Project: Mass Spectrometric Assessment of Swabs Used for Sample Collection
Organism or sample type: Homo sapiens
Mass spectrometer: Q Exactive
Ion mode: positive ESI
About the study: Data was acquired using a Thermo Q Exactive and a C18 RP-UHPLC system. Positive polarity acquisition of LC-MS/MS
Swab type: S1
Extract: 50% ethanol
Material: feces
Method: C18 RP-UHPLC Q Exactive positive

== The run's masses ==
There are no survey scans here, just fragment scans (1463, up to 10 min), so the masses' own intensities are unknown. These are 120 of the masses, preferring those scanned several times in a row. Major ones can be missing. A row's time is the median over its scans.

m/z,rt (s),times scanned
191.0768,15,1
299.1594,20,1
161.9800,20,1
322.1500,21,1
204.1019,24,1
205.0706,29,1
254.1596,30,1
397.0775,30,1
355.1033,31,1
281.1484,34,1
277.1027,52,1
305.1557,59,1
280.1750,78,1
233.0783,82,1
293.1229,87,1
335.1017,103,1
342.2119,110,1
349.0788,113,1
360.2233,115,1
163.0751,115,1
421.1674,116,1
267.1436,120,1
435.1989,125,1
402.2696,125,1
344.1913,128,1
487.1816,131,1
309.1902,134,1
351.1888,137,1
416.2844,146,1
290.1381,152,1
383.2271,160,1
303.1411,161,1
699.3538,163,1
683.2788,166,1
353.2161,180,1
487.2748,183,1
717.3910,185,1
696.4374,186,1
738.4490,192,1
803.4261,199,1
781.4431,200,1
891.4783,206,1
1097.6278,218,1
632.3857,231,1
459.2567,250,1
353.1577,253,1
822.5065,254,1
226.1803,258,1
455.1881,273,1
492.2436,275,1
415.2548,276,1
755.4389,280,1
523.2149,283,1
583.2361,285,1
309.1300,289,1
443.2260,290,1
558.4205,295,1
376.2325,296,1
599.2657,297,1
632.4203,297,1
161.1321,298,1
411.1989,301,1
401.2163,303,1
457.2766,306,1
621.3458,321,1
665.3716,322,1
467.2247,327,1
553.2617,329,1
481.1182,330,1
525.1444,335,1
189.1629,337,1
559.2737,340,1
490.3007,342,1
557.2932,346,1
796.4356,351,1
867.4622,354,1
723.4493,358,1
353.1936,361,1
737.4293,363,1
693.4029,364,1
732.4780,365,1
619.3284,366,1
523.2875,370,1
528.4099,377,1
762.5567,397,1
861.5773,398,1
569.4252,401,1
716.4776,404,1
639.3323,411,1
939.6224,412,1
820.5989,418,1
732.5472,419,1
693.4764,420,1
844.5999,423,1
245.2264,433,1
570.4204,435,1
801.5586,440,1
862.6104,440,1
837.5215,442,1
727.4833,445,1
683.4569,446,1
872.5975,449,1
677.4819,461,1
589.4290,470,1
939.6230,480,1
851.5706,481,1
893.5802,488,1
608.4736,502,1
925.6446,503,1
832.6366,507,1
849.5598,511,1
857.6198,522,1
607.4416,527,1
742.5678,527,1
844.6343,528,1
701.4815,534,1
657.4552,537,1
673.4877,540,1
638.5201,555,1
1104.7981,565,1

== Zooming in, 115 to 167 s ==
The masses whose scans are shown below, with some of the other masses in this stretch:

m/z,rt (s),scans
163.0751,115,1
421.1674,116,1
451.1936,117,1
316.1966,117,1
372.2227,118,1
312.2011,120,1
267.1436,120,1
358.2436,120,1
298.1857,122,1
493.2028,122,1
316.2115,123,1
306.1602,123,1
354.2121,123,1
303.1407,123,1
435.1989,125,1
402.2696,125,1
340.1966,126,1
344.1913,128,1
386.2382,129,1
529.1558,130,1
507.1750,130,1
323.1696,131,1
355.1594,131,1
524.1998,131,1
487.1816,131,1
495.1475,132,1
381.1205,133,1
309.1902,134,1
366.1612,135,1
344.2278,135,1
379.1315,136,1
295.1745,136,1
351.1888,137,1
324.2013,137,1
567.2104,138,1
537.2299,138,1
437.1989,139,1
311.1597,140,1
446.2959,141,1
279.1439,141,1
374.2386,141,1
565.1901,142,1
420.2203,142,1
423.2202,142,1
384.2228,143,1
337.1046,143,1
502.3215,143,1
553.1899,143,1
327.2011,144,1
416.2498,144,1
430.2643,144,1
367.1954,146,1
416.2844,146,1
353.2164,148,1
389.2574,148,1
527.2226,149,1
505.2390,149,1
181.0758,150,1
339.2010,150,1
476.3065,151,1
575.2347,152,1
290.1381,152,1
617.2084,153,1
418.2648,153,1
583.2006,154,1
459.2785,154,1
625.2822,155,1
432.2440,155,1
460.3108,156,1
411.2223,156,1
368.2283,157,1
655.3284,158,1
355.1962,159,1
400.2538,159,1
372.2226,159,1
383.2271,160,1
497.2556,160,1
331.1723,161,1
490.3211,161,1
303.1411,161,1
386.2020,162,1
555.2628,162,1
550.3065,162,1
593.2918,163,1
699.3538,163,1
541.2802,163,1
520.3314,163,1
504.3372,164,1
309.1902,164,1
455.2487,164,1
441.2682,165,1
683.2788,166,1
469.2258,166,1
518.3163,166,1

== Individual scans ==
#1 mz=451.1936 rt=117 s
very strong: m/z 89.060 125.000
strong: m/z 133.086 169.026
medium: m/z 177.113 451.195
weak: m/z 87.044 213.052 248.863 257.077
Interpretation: Likely formula C16H35O12P ([M+H]+, ion C16H36O12P+). Likely class: Organic phosphoric acids and derivatives.
Peaks: 451.195: C16H36O12P+ precursor; 213.052: C6H14O6P+; 169.026: C4H10O5P+; 125.000: C2H6O4P+; 89.060: C4H9O2+
Structure candidates for C16H35O12P [M+H]+, most likely first: O=P(O)(O)OCCOCCOCCOCCOCCOCCOCCOCCO (in silico) 0.10; O=P(O)(OCCOCCOCCOCCO)OCCOCCOCCOCCO (in silico) 0.06; not listed 0.84

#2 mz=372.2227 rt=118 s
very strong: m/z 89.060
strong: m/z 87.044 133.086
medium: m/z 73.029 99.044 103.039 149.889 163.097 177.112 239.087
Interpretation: Likely formula C15H30O9 ([M+NH4]+, ion C15H34NO9+).
Peaks: 163.097: C7H15O4+; 103.039: C4H7O3+; 99.044: C5H7O2+; 89.060: C4H9O2+; 87.044: C4H7O2+; 73.029: C3H5O2+
Structure candidates for C15H30O9 [M+NH4]+, most likely first: O=C(O)CCOCCOCCOCCOCCOCCOCCO 0.23; COC(=O)COCCOCCOCCOCCOCCOCCO 0.10; not listed 0.67

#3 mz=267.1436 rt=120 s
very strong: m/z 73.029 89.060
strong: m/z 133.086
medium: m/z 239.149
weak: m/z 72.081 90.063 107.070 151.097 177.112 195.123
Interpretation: Ion formula C11H23O7+; adduct and structure open. Likely class: Carboxylic acids and derivatives.
Peaks: 239.149: C10H23O6+; 151.097: C6H15O4+; 89.060: C4H9O2+; 73.029: C3H5O2+

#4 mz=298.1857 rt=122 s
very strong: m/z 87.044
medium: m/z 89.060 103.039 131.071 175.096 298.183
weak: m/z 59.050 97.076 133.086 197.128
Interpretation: Likely formula C12H24O7 ([M+NH4]+, ion C12H28NO7+).
Peaks: 298.183: C12H28NO7+ precursor; 131.071: C6H11O3+; 103.039: C4H7O3+; 89.060: C4H9O2+; 87.044: C4H7O2+
Structure candidates for C12H24O7 [M+NH4]+, most likely first: O=CCOCCOCCOCCOCCOCCO 0.13; 1,4,7,10,13,16-hexaoxacyclooctadecan-2-ol, OC1COCCOCCOCCOCCOCCO1 0.06; not listed 0.81

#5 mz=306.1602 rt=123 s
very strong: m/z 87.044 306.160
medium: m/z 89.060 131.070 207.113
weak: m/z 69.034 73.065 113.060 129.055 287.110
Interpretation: By mass alone: 89.060 C4H9O2+, 87.044 C4H7O2+. Formula: undetermined. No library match.

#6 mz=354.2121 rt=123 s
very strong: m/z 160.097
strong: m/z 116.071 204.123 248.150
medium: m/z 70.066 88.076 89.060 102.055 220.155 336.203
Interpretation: Ion formula C15H32NO8+; adduct and structure open.
Peaks: 336.203: C15H30NO7+; 248.150: C11H22NO5+; 220.155: C10H22NO4+; 204.123: C9H18NO4+; 160.097: C7H14NO3+; 116.071: C5H10NO2+; 102.055: C4H8NO2+; 89.060: C4H9O2+; 88.076: C4H10NO+; 70.066: C4H8N+

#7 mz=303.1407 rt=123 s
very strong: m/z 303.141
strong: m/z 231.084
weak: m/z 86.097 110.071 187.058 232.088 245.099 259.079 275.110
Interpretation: Comes out with scan 4, and together they fit one molecule, C12H24O7, as [M+NH4]+ there and [M+Na]+ here. That would make the ion C12H24NaO7+.
Peaks: 303.141: C12H24NaO7+ precursor; 259.079: C9H16NaO7+; 231.084: C8H16NaO6+

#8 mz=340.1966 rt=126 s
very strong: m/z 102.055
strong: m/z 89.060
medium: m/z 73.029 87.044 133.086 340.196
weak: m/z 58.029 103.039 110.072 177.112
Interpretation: Likely formula C14H29NO8 ([M+H]+, ion C14H30NO8+). Likely class: Carboxylic acids and derivatives.
Peaks: 340.196: C14H30NO8+ precursor; 103.039: C4H7O3+; 102.055: C4H8NO2+; 89.060: C4H9O2+; 87.044: C4H7O2+; 73.029: C3H5O2+

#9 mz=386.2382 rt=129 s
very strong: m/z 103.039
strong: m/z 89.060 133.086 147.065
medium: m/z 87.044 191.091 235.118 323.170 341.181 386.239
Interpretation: Likely formula C16H32O9 ([M+NH4]+, ion C16H36NO9+).
Peaks: 386.239: C16H36NO9+ precursor; 341.181: C14H29O9+; 323.170: C14H27O8+; 191.091: C8H15O5+; 147.065: C6H11O4+; 103.039: C4H7O3+; 89.060: C4H9O2+; 87.044: C4H7O2+
Structure candidates for C16H32O9 [M+NH4]+, most likely first: CCOC(=O)COCCOCCOCCOCCOCCOCCO 0.14; not listed 0.86

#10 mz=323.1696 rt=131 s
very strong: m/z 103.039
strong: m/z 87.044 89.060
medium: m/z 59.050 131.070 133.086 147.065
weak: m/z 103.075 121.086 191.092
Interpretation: Ion formula C14H27O8+; adduct and structure open.
Peaks: 147.065: C6H11O4+; 131.070: C6H11O3+; 103.039: C4H7O3+; 89.060: C4H9O2+; 87.044: C4H7O2+; 59.050: C3H7O+

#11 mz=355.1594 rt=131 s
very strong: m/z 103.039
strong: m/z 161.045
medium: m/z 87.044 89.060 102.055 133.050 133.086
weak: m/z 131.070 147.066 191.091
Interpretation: Likely formula C14H26O10 ([M+H]+, ion C14H27O10+). Likely class: Carboxylic acids and derivatives.
Peaks: 191.091: C8H15O5+; 161.045: C6H9O5+; 133.050: C5H9O4+; 103.039: C4H7O3+; 89.060: C4H9O2+; 87.044: C4H7O2+

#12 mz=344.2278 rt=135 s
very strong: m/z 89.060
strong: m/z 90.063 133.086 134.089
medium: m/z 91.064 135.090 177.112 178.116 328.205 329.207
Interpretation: [M+NH4]+ of C14H30O8, probably heptaethylene glycol, OCCOCCOCCOCCOCCOCCOCCO. Likely class: Organooxygen compounds.
Peaks: 89.060: C4H9O2+ (piece *CCOCCO)
Structure candidates for C14H30O8 [M+NH4]+, most likely first: heptaethylene glycol, OCCOCCOCCOCCOCCOCCOCCO 0.83; not listed 0.17

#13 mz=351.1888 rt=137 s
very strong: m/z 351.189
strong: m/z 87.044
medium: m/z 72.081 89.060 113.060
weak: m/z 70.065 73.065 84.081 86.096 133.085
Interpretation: By mass alone: 113.060 C6H9O2+, 89.060 C4H9O2+, 87.044 C4H7O2+, 86.096 C5H12N+, 84.081 C5H10N+, 73.065 C4H9O+, 72.081 C4H10N+, 70.065 C4H8N+. Tentative formulas, best first: C16H28N2NaO5+, score 0.11. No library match.

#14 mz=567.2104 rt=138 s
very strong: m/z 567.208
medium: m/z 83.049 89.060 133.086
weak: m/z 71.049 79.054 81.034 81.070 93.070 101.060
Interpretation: By mass alone: 101.060 C5H9O2+, 93.070 C7H9+, 89.060 C4H9O2+, 83.049 C5H7O+, 81.070 C6H9+, 81.034 C5H5O+, 79.054 C6H7+, 71.049 C4H7O+. Often a marker: 89.060 (polyethylene glycol unit); isomers are possible. Formula: undetermined. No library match.

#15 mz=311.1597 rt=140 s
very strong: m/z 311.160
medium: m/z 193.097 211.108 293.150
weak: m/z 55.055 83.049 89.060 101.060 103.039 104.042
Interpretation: Best ion formula, uncertain: C15H23N2O5+.
Peaks: 311.160: C15H23N2O5+ precursor; 293.150: C15H21N2O4+; 211.108: C10H15N2O3+; 193.097: C10H13N2O2+; 103.039: C4H7O3+; 101.060: C5H9O2+; 89.060: C4H9O2+; 83.049: C5H7O+; 55.055: C4H7+

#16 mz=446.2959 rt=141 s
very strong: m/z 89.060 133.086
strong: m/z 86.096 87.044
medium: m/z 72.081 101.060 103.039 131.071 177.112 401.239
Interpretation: Ion formula C19H44NO10+; adduct and structure open. Likely class: Organooxygen compounds.
Peaks: 401.239: C17H37O10+; 131.071: C6H11O3+; 103.039: C4H7O3+; 101.060: C5H9O2+; 89.060: C4H9O2+; 87.044: C4H7O2+

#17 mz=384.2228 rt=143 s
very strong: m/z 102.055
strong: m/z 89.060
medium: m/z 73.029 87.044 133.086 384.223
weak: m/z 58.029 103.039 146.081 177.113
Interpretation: Ion formula C16H34NO9+; adduct and structure open. Likely class: Carboxylic acids and derivatives.
Peaks: 384.223: C16H34NO9+ precursor; 102.055: C4H8NO2+; 89.060: C4H9O2+; 87.044: C4H7O2+; 73.029: C3H5O2+

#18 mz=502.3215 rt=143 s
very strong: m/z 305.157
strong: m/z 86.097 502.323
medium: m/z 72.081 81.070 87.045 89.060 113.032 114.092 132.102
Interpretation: By mass alone: 132.102 C6H14NO2+, 114.092 C6H12NO+, 89.060 C4H9O2+, 87.045 C4H7O2+, 86.097 C5H12N+, 81.070 C6H9+, 72.081 C4H10N+. Often a marker: 89.060 (polyethylene glycol unit), 86.097 (leucine or isoleucine immonium); isomers are possible. Formula: undetermined. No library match.

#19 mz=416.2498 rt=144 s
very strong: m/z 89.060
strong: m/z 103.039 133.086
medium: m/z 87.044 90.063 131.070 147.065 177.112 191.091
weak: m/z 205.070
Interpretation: Likely formula C17H34O10 ([M+NH4]+, ion C17H38NO10+).
Peaks: 205.070: C8H13O6+; 191.091: C8H15O5+; 147.065: C6H11O4+; 131.070: C6H11O3+; 103.039: C4H7O3+; 89.060: C4H9O2+; 87.044: C4H7O2+
Structure candidates for C17H34O10 [M+NH4]+, most likely first: COC(=O)COCCOCCOCCOCCOCCOCCOCCO 0.37; O=C(O)CCOCCOCCOCCOCCOCCOCCOCCO 0.07; not listed 0.56

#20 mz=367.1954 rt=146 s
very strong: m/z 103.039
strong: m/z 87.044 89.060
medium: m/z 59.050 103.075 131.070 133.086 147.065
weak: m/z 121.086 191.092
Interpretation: Likely formula C16H30O9 ([M+H]+, ion C16H31O9+).
Peaks: 147.065: C6H11O4+; 131.070: C6H11O3+; 103.075: C5H11O2+; 103.039: C4H7O3+; 89.060: C4H9O2+; 87.044: C4H7O2+; 59.050: C3H7O+
Structure candidates for C16H30O9 [M+H]+, most likely first: O=C1COCCOCCOCCOCCOCCOCCOCCO1 (in silico) 0.17; not listed 0.83

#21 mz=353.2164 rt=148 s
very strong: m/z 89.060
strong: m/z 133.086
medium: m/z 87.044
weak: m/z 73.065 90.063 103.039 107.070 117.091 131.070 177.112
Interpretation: Ion formula C16H33O8+; adduct and structure open.
Peaks: 89.060: C4H9O2+; 87.044: C4H7O2+
Structure candidates, most likely first: Octaethylene glycol, OCCOCCOCCOCCOCCOCCOCCOCCO as [M+H-H2O]+ 0.40; 1,4,7,10,13,16,19,22-octaoxacyclotetracosane, C1COCCOCCOCCOCCOCCOCCOCCO1 as [M+H]+ 0.39; not listed 0.21

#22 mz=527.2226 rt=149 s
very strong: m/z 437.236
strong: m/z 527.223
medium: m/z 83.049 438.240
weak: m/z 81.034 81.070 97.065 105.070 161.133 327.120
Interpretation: By mass alone: 83.049 C5H7O+. Tentative formulas, best first: C20H41NaO12P+, score 0.45. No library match.

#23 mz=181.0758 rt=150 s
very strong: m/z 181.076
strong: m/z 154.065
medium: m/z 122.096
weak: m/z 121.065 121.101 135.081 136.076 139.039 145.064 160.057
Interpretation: Ion formula C12H9N2+; adduct and structure open.
Peaks: 181.076: C12H9N2+ precursor; 154.065: C11H8N+
Structure candidates for C12H8N2 [M+H]+, most likely first: Phenazine, c1ccc2nc3ccccc3nc2c1 0.38; 1,10-Phenanthroline, c1cnc2c(c1)ccc1cccnc12 0.13; not listed 0.49

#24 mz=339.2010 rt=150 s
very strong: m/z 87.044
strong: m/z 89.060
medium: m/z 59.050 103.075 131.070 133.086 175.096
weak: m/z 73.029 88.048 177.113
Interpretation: Likely formula C15H30O8 ([M+H]+, ion C15H31O8+).
Peaks: 175.096: C8H15O4+; 131.070: C6H11O3+; 103.075: C5H11O2+; 89.060: C4H9O2+; 87.044: C4H7O2+; 59.050: C3H7O+
Structure candidates for C15H30O8 [M+H]+, most likely first: COCCOCCOCCOCCOCCOCCC(=O)OC 0.32; not listed 0.68

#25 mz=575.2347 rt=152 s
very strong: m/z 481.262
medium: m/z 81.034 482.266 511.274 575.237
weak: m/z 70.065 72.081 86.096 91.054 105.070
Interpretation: By mass alone: 81.034 C5H5O+. Tentative formulas, best first: C28H39N4O5S2+, score 0.09. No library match.

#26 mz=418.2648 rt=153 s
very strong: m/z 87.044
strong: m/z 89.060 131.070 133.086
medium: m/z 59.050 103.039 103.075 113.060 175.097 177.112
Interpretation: Likely formula C17H36O10 ([M+NH4]+, ion C17H40NO10+).
Peaks: 175.097: C8H15O4+; 131.070: C6H11O3+; 113.060: C6H9O2+; 103.075: C5H11O2+; 103.039: C4H7O3+; 89.060: C4H9O2+; 87.044: C4H7O2+; 59.050: C3H7O+

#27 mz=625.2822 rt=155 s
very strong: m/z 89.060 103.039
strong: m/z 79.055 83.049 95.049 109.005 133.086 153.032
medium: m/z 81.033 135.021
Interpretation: By mass alone: 103.039 C4H7O3+, 95.049 C6H7O+, 89.060 C4H9O2+, 83.049 C5H7O+, 81.033 C5H5O+, 79.055 C6H7+. Often a marker: 89.060 (polyethylene glycol unit); isomers are possible. Formula: undetermined. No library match.

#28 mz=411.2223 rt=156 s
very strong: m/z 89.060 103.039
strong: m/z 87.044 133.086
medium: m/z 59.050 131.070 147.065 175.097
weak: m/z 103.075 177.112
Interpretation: Likely formula C18H34O10 ([M+H]+, ion C18H35O10+).
Peaks: 175.097: C8H15O4+; 147.065: C6H11O4+; 131.070: C6H11O3+; 103.075: C5H11O2+; 103.039: C4H7O3+; 89.060: C4H9O2+; 87.044: C4H7O2+; 59.050: C3H7O+
Structure candidates for C18H34O10 [M+H]+, most likely first: O=C1COCCOCCOCCOCCOCCOCCOCCOCCO1 (in silico) 0.15; not listed 0.85

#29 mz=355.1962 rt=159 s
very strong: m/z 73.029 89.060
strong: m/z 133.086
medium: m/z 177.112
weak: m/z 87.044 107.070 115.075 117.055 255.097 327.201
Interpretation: Likely formula C15H30O9 ([M+H]+, ion C15H31O9+). Likely class: Carboxylic acids and derivatives.
Peaks: 89.060: C4H9O2+; 87.044: C4H7O2+; 73.029: C3H5O2+
Structure candidates for C15H30O9 [M+H]+, most likely first: O=COCCOCCOCCOCCOCCOCCOCCO (in silico) 0.22; not listed 0.78

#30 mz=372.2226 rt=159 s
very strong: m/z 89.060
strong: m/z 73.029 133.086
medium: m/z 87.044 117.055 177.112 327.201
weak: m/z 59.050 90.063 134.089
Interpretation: Appears at about the same time as scan 29, and together they fit one molecule, C15H30O9, as [M+H]+ there and [M+NH4]+ here. The ion is then C15H34NO9+.
Peaks: 327.201: C14H31O8+; 117.055: C5H9O3+; 89.060: C4H9O2+; 87.044: C4H7O2+; 73.029: C3H5O2+
Structure candidates for C15H30O9 [M+NH4]+, most likely first: O=COCCOCCOCCOCCOCCOCCOCCO (in silico) 0.22; O=C(O)CCOCCOCCOCCOCCOCCOCCO 0.05; not listed 0.73

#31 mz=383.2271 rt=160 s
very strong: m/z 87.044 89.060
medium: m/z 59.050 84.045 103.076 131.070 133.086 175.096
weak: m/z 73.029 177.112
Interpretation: Likely formula C17H34O9 ([M+H]+, ion C17H35O9+).
Peaks: 175.096: C8H15O4+; 131.070: C6H11O3+; 103.076: C5H11O2+; 89.060: C4H9O2+; 87.044: C4H7O2+; 73.029: C3H5O2+; 59.050: C3H7O+
Structure candidates for C17H34O9 [M+H]+, most likely first: COCCOCCOCCOCCOCCOCCOCCC(=O)OC 0.13; 2-methoxy-1,4,7,10,13,16,19,22-octaoxacyclotetracosane, COC1COCCOCCOCCOCCOCCOCCOCCO1 0.06; not listed 0.81

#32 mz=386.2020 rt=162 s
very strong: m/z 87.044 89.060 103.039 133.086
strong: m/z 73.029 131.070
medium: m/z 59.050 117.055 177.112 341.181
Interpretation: Likely formula C15H28O10 ([M+NH4]+, ion C15H32NO10+).
Peaks: 341.181: C14H29O9+; 131.070: C6H11O3+; 117.055: C5H9O3+; 103.039: C4H7O3+; 89.060: C4H9O2+; 87.044: C4H7O2+; 73.029: C3H5O2+; 59.050: C3H7O+

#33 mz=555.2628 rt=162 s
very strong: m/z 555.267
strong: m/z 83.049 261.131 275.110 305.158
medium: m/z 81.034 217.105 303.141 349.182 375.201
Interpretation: Losses from the precursor: C6H12O6 to 375.201. By mass alone: 83.049 C5H7O+, 81.034 C5H5O+. Formula: undetermined. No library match.

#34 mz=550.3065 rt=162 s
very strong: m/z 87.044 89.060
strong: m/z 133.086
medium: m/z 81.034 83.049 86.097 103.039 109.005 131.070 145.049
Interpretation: Likely formula C22H44O14 ([M+NH4]+, ion C22H48NO14+).
Peaks: 145.049: C6H9O4+; 131.070: C6H11O3+; 103.039: C4H7O3+; 89.060: C4H9O2+; 87.044: C4H7O2+; 83.049: C5H7O+; 81.034: C5H5O+

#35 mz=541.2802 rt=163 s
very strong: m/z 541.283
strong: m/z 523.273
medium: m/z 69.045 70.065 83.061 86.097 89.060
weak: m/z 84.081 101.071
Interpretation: Best ion formula, uncertain: C32H37N4O4+.

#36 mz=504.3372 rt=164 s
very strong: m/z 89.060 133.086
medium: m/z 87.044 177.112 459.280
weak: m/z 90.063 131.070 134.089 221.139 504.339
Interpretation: Tentatively CCOCCOCCOCCOCCOCCOCCOCCOCCOCCOCCO (C22H46O11, [M+NH4]+). Likely class: Organooxygen compounds.
Peaks: 504.339: C22H50NO11+ precursor; 459.280: C20H43O11+; 89.060: C4H9O2+; 87.044: C4H7O2+
Structure candidates for C22H46O11 [M+NH4]+, most likely first: CCOCCOCCOCCOCCOCCOCCOCCOCCOCCOCCO 0.64; OCCOCCOCCOCCOCCCCOCCOCCOCCOCCOCCO 0.03; not listed 0.33

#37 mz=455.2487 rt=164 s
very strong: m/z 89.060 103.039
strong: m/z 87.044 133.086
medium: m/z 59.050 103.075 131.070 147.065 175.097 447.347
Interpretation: Ion formula C20H39O11+; adduct and structure open.
Peaks: 175.097: C8H15O4+; 147.065: C6H11O4+; 131.070: C6H11O3+; 103.075: C5H11O2+; 103.039: C4H7O3+; 89.060: C4H9O2+; 87.044: C4H7O2+; 59.050: C3H7O+
Structure candidates for C20H38O11 [M+H]+, most likely first: O=C1COCCOCCOCCOCCOCCOCCOCCOCCOCCO1 (in silico) 0.13; COC(=O)CCOCCOCCOCCOCCOCCOCCOCCC(=O)OC 0.09; not listed 0.78

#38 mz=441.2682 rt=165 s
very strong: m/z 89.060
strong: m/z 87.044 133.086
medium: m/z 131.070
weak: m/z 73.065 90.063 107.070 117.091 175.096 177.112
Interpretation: Ion formula C20H41O10+; adduct and structure open. Likely class: Organooxygen compounds.
Peaks: 131.070: C6H11O3+; 89.060: C4H9O2+; 87.044: C4H7O2+
Structure candidates, most likely first: decaethylene glycol, OCCOCCOCCOCCOCCOCCOCCOCCOCCOCCO as [M+H-H2O]+ 0.20; CCOCCOCCOCCOCCOCCOCCOCCOCCC(=O)OC as [M+H]+ 0.10; C=COCCOCCOCCOCCOCCOCCOCCOCCOCCO as [M+H]+ (in silico) 0.07; 1,4,7,10,13,16,19,22,25,28-decaoxacyclotriacontane, C1COCCOCCOCCOCCOCCOCCOCCOCCOCCO1 as [M+H]+ 0.05; not listed 0.58

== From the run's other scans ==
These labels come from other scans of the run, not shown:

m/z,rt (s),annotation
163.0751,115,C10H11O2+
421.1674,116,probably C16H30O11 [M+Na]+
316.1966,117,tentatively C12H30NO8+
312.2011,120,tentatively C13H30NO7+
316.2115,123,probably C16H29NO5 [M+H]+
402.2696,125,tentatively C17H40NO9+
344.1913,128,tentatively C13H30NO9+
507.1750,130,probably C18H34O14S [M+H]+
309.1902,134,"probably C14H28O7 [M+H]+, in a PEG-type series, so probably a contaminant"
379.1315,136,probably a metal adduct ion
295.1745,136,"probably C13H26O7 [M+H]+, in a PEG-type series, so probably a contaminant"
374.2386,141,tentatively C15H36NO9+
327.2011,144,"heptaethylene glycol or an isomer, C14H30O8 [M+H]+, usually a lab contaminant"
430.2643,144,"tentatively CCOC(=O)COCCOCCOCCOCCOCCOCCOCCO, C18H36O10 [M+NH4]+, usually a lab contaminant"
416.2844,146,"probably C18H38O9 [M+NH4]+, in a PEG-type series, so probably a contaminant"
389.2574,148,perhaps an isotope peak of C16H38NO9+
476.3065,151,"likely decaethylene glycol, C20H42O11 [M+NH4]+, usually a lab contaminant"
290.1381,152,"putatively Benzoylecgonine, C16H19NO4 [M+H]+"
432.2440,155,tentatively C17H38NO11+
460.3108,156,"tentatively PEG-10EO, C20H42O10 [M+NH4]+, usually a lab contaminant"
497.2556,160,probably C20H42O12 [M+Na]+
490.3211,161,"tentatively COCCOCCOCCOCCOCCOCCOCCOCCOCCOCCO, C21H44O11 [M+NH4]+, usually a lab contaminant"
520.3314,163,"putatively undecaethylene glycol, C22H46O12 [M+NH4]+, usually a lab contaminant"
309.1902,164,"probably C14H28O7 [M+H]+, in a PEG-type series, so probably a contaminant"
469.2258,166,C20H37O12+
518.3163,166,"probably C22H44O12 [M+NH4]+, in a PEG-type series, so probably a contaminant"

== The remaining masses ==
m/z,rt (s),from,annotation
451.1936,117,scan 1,probably C16H35O12P [M+H]+
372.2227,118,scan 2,probably C15H30O9 [M+NH4]+
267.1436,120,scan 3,C11H23O7+
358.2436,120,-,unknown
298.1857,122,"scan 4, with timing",probably [M+NH4]+ of the molecule that gives 303.1407 (C12H24O7)
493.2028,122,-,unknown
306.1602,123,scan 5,unknown
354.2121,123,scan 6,C15H32NO8+
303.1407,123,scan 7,probably C12H24O7 [M+Na]+
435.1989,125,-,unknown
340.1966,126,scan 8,probably C14H29NO8 [M+H]+
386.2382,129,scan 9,"probably C16H32O9 [M+NH4]+, in a PEG-type series, so probably a contaminant"
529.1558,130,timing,probably [M+Na]+ of the molecule that gives 507.1750 (C18H34O14S)
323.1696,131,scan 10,"C14H27O8+, in a PEG-type series, so probably a contaminant"
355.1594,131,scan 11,probably C14H26O10 [M+H]+
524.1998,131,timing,probably [M+NH4]+ of the molecule that gives 507.1750 (C18H34O14S)
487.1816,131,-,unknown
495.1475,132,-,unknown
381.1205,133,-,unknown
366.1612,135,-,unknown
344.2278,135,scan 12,"likely heptaethylene glycol, C14H30O8 [M+NH4]+, usually a lab contaminant"
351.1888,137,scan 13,unknown
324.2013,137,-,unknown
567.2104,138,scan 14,unknown
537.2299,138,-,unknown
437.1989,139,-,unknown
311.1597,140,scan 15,tentatively C15H23N2O5+
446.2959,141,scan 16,C19H44NO10+
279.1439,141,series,"probably an ethoxylated polymer, in a series with steps of C2H4O"
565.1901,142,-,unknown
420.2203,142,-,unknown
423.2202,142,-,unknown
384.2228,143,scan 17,C16H34NO9+
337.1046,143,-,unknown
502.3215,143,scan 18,unknown
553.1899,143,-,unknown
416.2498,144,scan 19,probably C17H34O10 [M+NH4]+
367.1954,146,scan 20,"probably C16H30O9 [M+H]+, in a PEG-type series, so probably a contaminant"
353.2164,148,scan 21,"C16H33O8+, in a PEG-type series, so probably a contaminant"
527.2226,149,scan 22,unknown
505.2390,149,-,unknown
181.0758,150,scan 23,C12H9N2+
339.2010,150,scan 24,"probably C15H30O8 [M+H]+, in a PEG-type series, so probably a contaminant"
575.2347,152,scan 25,unknown
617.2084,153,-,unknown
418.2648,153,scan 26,probably C17H36O10 [M+NH4]+
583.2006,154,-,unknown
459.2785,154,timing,"probably [M+H]+ of the molecule that gives 476.3065 (likely decaethylene glycol), usually a lab contaminant"
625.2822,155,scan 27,unknown
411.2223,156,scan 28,"probably C18H34O10 [M+H]+, in a PEG-type series, so probably a contaminant"
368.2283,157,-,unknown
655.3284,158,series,"probably an ethoxylated polymer, in a series with steps of C2H4O"
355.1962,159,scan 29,"probably C15H30O9 [M+H]+, in a PEG-type series, so probably a contaminant"
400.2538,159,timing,"probably [M+NH4]+ of the molecule that gives 383.2271 (C17H34O9), in a PEG-type series, so probably a contaminant"
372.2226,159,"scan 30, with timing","probably [M+NH4]+ of the molecule that gives 355.1962 (C15H30O9), in a PEG-type series, so probably a contaminant"
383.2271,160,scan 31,"probably C17H34O9 [M+H]+, in a PEG-type series, so probably a contaminant"
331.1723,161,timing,"probably [M+Na]+ of the molecule that gives 309.1902 (C14H28O7), in a PEG-type series, so probably a contaminant"
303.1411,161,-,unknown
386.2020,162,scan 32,probably C15H28O10 [M+NH4]+
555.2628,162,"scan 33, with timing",probably [M+Na]+ of the molecule that gives 550.3065 (C22H44O14)
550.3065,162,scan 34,probably C22H44O14 [M+NH4]+
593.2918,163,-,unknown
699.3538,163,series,"probably an ethoxylated polymer, in a series with steps of C2H4O"
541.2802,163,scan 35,tentatively C32H37N4O4+
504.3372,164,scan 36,"tentatively CCOCCOCCOCCOCCOCCOCCOCCOCCOCCOCCO, C22H46O11 [M+NH4]+, usually a lab contaminant"
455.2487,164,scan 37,"C20H39O11+, in a PEG-type series, so probably a contaminant"
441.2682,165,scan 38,"C20H41O10+, in a PEG-type series, so probably a contaminant"
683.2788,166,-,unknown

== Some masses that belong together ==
- At 123 s, 2 masses probably come from one molecule, C12H24O7: 303.1407 [M+Na]+ and 298.1857 [M+NH4]+.
- At 130 s, 3 masses probably come from one molecule, C18H34O14S: 507.1750 [M+H]+, 529.1558 [M+Na]+ and 524.1998 [M+NH4]+.
- At 151 s, 2 masses probably come from one molecule, likely decaethylene glycol (C20H42O11), usually a lab contaminant: 476.3065 [M+NH4]+ and 459.2785 [M+H]+.
- At 159 s, 2 masses probably come from one molecule, C15H30O9, in a PEG-type series, so probably a contaminant: 355.1962 [M+H]+ and 372.2226 [M+NH4]+.
- At 160 s, 2 masses probably come from one molecule, C17H34O9, in a PEG-type series, so probably a contaminant: 383.2271 [M+H]+ and 400.2538 [M+NH4]+.
- At 162 s, 2 masses probably come from one molecule, C22H44O14: 550.3065 [M+NH4]+ and 555.2628 [M+Na]+.
- At 164 s, 2 masses probably come from one molecule, C14H28O7, in a PEG-type series, so probably a contaminant: 309.1902 [M+H]+ and 331.1723 [M+Na]+.